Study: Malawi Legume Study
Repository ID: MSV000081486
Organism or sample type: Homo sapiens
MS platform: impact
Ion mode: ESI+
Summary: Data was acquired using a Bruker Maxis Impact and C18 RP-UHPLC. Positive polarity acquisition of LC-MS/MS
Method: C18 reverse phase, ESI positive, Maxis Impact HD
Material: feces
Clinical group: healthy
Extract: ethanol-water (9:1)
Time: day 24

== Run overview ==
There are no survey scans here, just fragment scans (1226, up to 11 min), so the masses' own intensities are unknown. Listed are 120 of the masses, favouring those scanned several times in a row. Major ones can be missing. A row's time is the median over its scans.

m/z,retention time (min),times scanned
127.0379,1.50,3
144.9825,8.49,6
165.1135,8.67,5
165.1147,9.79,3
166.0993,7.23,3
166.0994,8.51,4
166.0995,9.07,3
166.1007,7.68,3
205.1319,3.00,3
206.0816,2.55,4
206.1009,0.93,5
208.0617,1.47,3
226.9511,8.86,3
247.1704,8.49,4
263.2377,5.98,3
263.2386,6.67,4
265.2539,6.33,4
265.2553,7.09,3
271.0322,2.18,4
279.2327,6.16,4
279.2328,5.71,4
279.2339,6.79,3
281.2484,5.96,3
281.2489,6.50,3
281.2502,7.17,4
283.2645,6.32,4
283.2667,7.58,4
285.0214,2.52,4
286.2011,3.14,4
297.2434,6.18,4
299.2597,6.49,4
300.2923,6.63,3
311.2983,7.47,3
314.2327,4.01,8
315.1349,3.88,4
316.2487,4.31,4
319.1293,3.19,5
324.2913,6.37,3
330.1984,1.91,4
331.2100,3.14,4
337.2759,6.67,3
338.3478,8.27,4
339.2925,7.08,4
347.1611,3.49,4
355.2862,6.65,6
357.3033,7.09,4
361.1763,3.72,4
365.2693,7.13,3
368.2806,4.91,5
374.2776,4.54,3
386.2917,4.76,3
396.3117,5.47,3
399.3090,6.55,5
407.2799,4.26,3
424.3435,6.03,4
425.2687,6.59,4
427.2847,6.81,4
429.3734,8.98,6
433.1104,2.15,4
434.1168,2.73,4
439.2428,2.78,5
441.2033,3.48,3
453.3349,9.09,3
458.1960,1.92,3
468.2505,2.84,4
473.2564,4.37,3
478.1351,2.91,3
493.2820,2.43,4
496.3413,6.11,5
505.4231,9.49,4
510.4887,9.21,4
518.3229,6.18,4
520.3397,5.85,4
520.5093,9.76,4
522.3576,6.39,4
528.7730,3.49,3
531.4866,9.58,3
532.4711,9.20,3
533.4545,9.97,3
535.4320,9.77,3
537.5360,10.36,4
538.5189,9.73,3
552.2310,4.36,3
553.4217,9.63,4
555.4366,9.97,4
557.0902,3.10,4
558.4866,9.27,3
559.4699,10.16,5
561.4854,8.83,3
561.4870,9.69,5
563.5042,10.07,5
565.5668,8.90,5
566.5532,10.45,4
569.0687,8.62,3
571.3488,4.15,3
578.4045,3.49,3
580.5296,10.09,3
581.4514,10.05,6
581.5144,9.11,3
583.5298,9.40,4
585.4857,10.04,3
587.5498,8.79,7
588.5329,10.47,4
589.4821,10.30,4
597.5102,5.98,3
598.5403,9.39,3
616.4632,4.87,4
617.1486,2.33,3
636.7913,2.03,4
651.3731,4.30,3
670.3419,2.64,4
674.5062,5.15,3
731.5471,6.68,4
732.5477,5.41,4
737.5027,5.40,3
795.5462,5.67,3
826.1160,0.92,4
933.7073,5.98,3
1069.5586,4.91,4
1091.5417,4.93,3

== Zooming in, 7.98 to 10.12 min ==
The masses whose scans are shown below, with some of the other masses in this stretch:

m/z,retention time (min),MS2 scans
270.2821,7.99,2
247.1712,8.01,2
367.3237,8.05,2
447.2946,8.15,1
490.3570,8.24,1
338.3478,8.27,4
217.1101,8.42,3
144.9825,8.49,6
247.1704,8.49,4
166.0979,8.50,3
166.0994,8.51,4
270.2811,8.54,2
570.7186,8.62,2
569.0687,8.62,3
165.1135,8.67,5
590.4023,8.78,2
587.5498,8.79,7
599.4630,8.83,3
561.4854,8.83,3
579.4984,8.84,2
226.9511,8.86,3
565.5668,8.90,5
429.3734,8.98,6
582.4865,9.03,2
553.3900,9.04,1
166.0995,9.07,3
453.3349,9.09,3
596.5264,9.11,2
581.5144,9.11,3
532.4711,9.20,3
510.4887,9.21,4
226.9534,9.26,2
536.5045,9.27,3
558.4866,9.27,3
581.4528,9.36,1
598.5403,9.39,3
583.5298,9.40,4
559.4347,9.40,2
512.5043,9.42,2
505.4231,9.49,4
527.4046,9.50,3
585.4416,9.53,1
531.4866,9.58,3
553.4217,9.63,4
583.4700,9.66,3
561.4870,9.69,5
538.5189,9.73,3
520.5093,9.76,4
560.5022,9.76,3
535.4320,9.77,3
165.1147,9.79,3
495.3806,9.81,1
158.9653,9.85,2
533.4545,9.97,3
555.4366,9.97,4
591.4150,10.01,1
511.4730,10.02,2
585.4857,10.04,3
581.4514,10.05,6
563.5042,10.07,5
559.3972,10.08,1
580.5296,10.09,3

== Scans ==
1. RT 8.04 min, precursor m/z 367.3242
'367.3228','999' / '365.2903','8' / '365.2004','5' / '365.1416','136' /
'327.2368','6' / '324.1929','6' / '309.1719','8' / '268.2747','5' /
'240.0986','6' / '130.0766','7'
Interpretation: Ion formula probably C23H43O3+. This scan alone may not settle the call.

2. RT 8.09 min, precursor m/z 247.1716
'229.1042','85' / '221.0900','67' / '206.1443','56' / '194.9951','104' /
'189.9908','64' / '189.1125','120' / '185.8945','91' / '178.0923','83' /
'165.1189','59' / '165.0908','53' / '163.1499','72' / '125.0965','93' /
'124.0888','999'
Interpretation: Ion formula probably C16H23O2+.
Peak assignments: 165.0908: C10H13O2+ (C6H10 lost); 163.1499: C12H19+ (C4H4O2 lost); 125.0965: C8H13O+

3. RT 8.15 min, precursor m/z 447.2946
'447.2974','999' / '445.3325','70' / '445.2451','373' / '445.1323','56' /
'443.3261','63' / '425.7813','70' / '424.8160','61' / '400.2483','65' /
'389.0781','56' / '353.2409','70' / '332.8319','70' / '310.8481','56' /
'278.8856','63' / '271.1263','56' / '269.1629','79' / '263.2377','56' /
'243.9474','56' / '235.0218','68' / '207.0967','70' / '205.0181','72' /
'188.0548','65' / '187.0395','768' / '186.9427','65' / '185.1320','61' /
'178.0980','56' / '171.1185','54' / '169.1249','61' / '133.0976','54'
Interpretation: Low-mass fragments fit 171.1185 C13H15+, 133.0976 C5H13N2O2+.

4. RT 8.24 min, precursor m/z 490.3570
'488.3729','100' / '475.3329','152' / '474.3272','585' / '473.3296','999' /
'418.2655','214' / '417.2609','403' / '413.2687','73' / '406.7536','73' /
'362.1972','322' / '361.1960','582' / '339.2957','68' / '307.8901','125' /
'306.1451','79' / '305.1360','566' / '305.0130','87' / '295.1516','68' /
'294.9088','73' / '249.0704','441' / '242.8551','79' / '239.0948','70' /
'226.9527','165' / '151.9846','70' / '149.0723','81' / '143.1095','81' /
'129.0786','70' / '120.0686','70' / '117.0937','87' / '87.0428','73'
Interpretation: Ion formula probably C29H48NO5+. This ion alone may not settle the call.

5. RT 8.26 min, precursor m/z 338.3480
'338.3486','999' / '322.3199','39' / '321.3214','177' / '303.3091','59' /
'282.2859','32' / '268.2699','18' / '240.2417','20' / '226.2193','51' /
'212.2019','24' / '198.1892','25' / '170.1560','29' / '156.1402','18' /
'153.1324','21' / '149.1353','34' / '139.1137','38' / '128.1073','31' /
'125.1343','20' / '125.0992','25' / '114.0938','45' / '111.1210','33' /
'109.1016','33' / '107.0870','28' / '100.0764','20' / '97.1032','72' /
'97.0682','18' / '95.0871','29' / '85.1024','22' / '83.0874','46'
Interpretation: Precursor loses NH3 to 321.3214, C4H8 to 282.2859. Low-mass fragments fit 109.1016 C8H13+, 107.0870 C8H11+, 95.0871 C7H11+, 85.1024 C6H13+.

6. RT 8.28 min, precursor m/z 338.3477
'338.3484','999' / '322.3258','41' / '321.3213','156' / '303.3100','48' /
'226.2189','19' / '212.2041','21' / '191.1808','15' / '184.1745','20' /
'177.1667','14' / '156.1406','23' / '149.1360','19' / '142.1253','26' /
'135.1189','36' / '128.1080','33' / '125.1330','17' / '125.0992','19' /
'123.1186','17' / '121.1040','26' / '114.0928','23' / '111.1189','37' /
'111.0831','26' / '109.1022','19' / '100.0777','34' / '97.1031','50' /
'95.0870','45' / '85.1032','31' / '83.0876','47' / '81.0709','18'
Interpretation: Precursor loses NH3 to 321.3213, H2O + NH3 to 303.3100. Low-mass fragments fit 128.1080 C7H14NO+, 125.1330 C9H17+, 123.1186 C9H15+, 114.0928 C6H12NO+, 109.1022 C8H13+, 95.0870 C7H11+, 81.0709 C6H9+.

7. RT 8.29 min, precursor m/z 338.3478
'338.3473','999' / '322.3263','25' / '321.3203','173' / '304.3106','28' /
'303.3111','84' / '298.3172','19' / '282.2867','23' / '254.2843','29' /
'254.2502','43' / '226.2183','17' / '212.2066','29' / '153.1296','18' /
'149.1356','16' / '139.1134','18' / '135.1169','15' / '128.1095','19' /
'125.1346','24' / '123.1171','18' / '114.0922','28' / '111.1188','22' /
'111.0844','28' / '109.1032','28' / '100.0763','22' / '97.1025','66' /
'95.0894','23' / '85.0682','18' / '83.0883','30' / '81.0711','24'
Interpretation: Precursor loses H2O + NH3 to 303.3111, C4H8 to 282.2867. Low-mass fragments fit 135.1169 C10H15+, 123.1171 C9H15+, 97.1025 C7H13+, 81.0711 C6H9+.

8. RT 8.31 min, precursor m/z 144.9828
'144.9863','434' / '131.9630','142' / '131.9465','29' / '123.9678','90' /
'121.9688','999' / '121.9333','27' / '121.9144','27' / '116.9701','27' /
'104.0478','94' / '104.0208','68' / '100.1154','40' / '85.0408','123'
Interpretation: Reads as inorganic or metal-containing ion.

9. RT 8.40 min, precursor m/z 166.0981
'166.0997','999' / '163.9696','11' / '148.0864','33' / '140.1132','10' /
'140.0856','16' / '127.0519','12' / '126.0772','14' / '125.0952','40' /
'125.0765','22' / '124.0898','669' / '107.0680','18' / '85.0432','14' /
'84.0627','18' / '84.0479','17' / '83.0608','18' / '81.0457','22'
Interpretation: Composition C8H12N3O+; not identified further. This scan alone may not settle the call.

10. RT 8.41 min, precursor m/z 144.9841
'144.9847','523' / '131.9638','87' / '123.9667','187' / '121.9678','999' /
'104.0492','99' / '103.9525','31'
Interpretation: Ion formula probably C5H2N2NaS+. This scan alone may not settle the call. Much of the strong signal is not assigned to this ion.

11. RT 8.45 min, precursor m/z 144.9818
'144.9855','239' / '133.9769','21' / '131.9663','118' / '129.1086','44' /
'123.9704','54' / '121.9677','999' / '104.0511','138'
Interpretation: Reads as inorganic or metal-containing ion.

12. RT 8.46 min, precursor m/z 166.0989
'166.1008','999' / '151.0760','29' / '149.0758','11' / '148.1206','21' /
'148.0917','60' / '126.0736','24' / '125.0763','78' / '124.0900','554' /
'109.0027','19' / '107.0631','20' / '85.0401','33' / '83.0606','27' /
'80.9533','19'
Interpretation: Tentative formulas, best first: C8H12N3O+, score 0.60. If right, neutral C8H11N3O, [M+H]+. Assuming C8H12N3O+: assigned product ions: 85.0401 C3H5N2O+, 83.0606 C4H7N2+.

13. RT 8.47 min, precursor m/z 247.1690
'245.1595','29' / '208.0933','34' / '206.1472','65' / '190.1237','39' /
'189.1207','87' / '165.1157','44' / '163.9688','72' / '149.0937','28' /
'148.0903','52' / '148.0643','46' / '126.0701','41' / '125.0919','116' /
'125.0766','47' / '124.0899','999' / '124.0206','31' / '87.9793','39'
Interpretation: Ion formula probably C12H19N6+. This scan alone may not settle the call. Much of the strong signal is not assigned to this ion.

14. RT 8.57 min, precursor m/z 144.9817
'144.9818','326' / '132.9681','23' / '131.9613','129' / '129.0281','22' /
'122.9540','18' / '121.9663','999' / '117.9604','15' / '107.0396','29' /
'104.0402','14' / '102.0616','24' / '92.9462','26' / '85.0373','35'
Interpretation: Reads as inorganic or metal-containing ion.

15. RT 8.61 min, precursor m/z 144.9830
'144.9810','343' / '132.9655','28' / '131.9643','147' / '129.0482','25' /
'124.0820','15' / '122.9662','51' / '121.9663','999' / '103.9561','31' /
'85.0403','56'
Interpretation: Reads as inorganic or metal-containing ion.

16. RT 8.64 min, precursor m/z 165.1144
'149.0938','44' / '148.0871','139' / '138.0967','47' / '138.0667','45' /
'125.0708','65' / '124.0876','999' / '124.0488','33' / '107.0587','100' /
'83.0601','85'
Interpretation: Ion formula probably C8H13N4+. This scan alone may not settle the call.
Peak assignments: 148.0871: C8H10N3+ (NH3 lost); 124.0876: C6H10N3+ (C2H3N lost); 83.0601: C4H7N2+ (C4H6N2 lost)

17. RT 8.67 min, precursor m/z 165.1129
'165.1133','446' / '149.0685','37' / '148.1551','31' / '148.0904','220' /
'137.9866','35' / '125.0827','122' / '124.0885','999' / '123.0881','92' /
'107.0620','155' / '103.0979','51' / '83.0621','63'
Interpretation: Low-mass fragments fit 103.0979 C3H11N4+. Tentative formulas, best first: C8H13N4+, score 0.34.

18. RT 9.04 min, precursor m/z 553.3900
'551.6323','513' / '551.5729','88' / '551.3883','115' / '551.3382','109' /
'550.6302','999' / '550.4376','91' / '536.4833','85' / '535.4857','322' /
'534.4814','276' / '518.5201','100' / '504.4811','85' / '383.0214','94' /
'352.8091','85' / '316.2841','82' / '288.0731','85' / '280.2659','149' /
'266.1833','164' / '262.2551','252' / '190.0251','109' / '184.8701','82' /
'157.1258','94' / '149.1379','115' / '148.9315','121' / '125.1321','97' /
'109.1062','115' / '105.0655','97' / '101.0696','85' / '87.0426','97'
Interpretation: Low-mass fragments fit 125.1321 C9H17+, 105.0655 C3H9N2O2+.

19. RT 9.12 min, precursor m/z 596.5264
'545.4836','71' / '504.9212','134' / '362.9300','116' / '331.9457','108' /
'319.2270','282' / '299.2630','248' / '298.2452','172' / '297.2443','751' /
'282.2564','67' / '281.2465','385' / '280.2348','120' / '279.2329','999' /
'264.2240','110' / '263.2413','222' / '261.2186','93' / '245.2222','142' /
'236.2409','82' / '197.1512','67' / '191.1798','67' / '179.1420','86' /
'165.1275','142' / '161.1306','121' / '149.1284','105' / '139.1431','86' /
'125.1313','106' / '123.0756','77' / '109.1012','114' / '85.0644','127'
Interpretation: Ion formula probably C36H70NO5+.
Peak assignments: 319.2270: C20H31O3+; 299.2630: C21H33N+•; 297.2443: C18H33O3+; 279.2329: C18H31O2+; 191.1798: C14H23+; 165.1275: C11H17O+; 109.1012: C8H13+; 85.0644: C5H9O+

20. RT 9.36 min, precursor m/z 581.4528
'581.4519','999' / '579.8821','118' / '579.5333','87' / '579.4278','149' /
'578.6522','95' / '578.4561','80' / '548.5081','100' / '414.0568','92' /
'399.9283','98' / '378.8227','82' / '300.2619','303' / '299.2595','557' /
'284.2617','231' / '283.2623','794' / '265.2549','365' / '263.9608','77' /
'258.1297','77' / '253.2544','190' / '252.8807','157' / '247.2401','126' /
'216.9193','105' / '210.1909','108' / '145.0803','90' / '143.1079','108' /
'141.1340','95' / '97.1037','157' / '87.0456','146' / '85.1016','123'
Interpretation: Low-mass fragments fit 143.1079 C8H15O2+, 87.0456 C4H7O2+, 85.1016 C6H13+.

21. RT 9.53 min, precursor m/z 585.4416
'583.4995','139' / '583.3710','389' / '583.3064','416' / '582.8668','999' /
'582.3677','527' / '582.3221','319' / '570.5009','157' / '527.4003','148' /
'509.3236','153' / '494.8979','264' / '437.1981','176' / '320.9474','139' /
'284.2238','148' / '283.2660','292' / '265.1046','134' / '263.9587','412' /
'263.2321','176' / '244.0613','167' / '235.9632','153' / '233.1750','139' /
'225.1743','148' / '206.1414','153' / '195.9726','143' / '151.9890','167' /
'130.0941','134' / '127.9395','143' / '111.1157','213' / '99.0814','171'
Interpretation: Low-mass fragments fit 99.0814 C6H11O+.

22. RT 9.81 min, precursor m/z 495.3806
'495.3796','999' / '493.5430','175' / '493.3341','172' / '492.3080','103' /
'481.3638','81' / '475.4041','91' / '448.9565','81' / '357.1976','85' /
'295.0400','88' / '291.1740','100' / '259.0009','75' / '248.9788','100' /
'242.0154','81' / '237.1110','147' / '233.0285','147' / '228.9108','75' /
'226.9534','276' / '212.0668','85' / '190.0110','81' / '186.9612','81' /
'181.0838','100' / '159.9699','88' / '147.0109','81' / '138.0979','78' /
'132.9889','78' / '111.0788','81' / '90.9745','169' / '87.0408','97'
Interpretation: Ion formula probably C31H52NaO3+. This ion alone may not settle the call. Much of the strong signal is not assigned to this ion.

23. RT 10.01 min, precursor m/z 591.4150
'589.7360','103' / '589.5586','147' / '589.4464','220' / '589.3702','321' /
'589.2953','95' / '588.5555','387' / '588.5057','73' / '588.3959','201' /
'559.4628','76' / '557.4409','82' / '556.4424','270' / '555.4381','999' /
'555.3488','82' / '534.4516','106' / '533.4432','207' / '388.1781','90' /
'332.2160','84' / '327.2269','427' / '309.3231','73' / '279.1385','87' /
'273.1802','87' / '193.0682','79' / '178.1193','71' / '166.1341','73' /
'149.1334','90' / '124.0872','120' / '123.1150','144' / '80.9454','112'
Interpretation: Precursor loses HCl to 555.4381. Low-mass fragments fit 166.1341 C9H16N3+, 149.1334 C11H17+.

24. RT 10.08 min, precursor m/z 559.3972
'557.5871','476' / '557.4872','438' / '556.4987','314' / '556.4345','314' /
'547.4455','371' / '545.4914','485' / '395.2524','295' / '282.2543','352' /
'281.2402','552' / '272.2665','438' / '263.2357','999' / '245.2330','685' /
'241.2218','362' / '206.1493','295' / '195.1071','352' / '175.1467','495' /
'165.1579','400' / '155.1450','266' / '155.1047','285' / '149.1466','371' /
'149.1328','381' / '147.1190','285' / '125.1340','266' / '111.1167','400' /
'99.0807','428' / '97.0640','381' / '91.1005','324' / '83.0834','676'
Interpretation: Low-mass fragments fit 149.1328 C11H17+, 125.1340 C9H17+, 111.1167 C8H15+.

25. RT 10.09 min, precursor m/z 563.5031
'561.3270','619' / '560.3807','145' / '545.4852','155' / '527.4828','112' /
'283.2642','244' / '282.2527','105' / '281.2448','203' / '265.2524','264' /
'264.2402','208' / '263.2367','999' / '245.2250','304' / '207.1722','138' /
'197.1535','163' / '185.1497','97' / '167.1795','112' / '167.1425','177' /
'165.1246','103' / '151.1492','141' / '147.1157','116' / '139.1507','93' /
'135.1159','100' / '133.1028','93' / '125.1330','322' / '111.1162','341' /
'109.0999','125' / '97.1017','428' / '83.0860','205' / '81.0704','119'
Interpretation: Composition C36H67O4+; not identified further.
Peak assignments: 527.4828: C36H63O2+ (2 H2O lost); 283.2642: C18H35O2+; 265.2524: C18H33O+; 263.2367: C18H31O+; 197.1535: C12H21O2+; 167.1795: C12H23+; 151.1492: C11H19+; 133.1028: C10H13+; 125.1330: C9H17+; 97.1017: C7H13+; 83.0860: C6H11+; 81.0704: C6H9+

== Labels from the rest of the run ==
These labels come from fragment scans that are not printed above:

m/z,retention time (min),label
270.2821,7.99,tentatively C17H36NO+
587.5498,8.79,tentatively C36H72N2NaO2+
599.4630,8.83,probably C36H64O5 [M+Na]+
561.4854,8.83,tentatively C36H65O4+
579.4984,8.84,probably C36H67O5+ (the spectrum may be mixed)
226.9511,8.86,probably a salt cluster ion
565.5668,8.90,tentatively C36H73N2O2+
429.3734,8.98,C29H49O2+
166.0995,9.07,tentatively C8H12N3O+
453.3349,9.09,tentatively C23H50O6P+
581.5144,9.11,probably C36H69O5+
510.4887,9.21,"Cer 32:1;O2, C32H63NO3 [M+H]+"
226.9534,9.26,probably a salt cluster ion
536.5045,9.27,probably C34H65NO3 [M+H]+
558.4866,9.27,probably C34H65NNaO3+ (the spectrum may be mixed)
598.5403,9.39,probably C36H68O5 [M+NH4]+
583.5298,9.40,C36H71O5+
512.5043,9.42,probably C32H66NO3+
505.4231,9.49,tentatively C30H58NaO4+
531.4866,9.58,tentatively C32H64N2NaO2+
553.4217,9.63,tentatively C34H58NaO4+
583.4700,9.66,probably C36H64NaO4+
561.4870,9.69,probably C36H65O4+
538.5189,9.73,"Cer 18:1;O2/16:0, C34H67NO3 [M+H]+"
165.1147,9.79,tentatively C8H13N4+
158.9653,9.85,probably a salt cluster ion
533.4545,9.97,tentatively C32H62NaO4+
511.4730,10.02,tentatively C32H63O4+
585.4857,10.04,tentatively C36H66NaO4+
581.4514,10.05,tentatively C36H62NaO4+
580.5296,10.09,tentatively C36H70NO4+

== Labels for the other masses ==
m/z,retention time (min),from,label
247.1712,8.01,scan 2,tentatively C16H23O2+
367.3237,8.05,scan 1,tentatively C23H43O3+
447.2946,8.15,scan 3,unknown
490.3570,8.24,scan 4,tentatively C29H48NO5+
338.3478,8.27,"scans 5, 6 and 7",unknown
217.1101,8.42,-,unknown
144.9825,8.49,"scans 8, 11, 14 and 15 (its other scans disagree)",probably an inorganic or metal-containing ion
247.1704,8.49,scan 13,tentatively C12H19N6+ (the spectrum may be mixed)
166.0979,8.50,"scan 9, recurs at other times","probably C8H12N3O+ (perhaps background, or a peak's tail)"
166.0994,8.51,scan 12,unknown
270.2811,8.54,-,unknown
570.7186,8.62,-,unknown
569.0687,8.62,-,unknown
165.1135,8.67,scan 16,tentatively C8H13N4+
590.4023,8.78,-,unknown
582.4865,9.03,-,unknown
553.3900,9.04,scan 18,unknown
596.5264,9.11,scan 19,tentatively C36H70NO5+
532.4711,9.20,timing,probably [M+Na]+ of the molecule that gives 510.4887 (Cer 32:1;O2)
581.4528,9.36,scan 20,unknown
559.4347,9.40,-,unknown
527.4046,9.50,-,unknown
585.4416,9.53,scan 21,unknown
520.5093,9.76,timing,probably [M+H-H2O]+ of the molecule that gives 538.5189 (Cer 18:1;O2/16:0)
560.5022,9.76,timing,probably [M+Na]+ of the molecule that gives 538.5189 (Cer 18:1;O2/16:0)
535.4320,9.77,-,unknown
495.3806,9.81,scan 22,tentatively C31H52NaO3+ (the spectrum may be mixed)
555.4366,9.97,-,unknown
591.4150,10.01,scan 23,unknown
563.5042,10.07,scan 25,C36H67O4+
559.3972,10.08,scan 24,unknown

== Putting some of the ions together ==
- At 9.21 min, 2 masses probably come from one molecule, Cer 32:1;O2 (C32H63NO3): 510.4887 [M+H]+ and 532.4711 [M+Na]+.
- At 9.73 min, 3 masses probably come from one molecule, Cer 18:1;O2/16:0 (C34H67NO3): 538.5189 [M+H]+, 560.5022 [M+Na]+ and 520.5093 [M+H-H2O]+.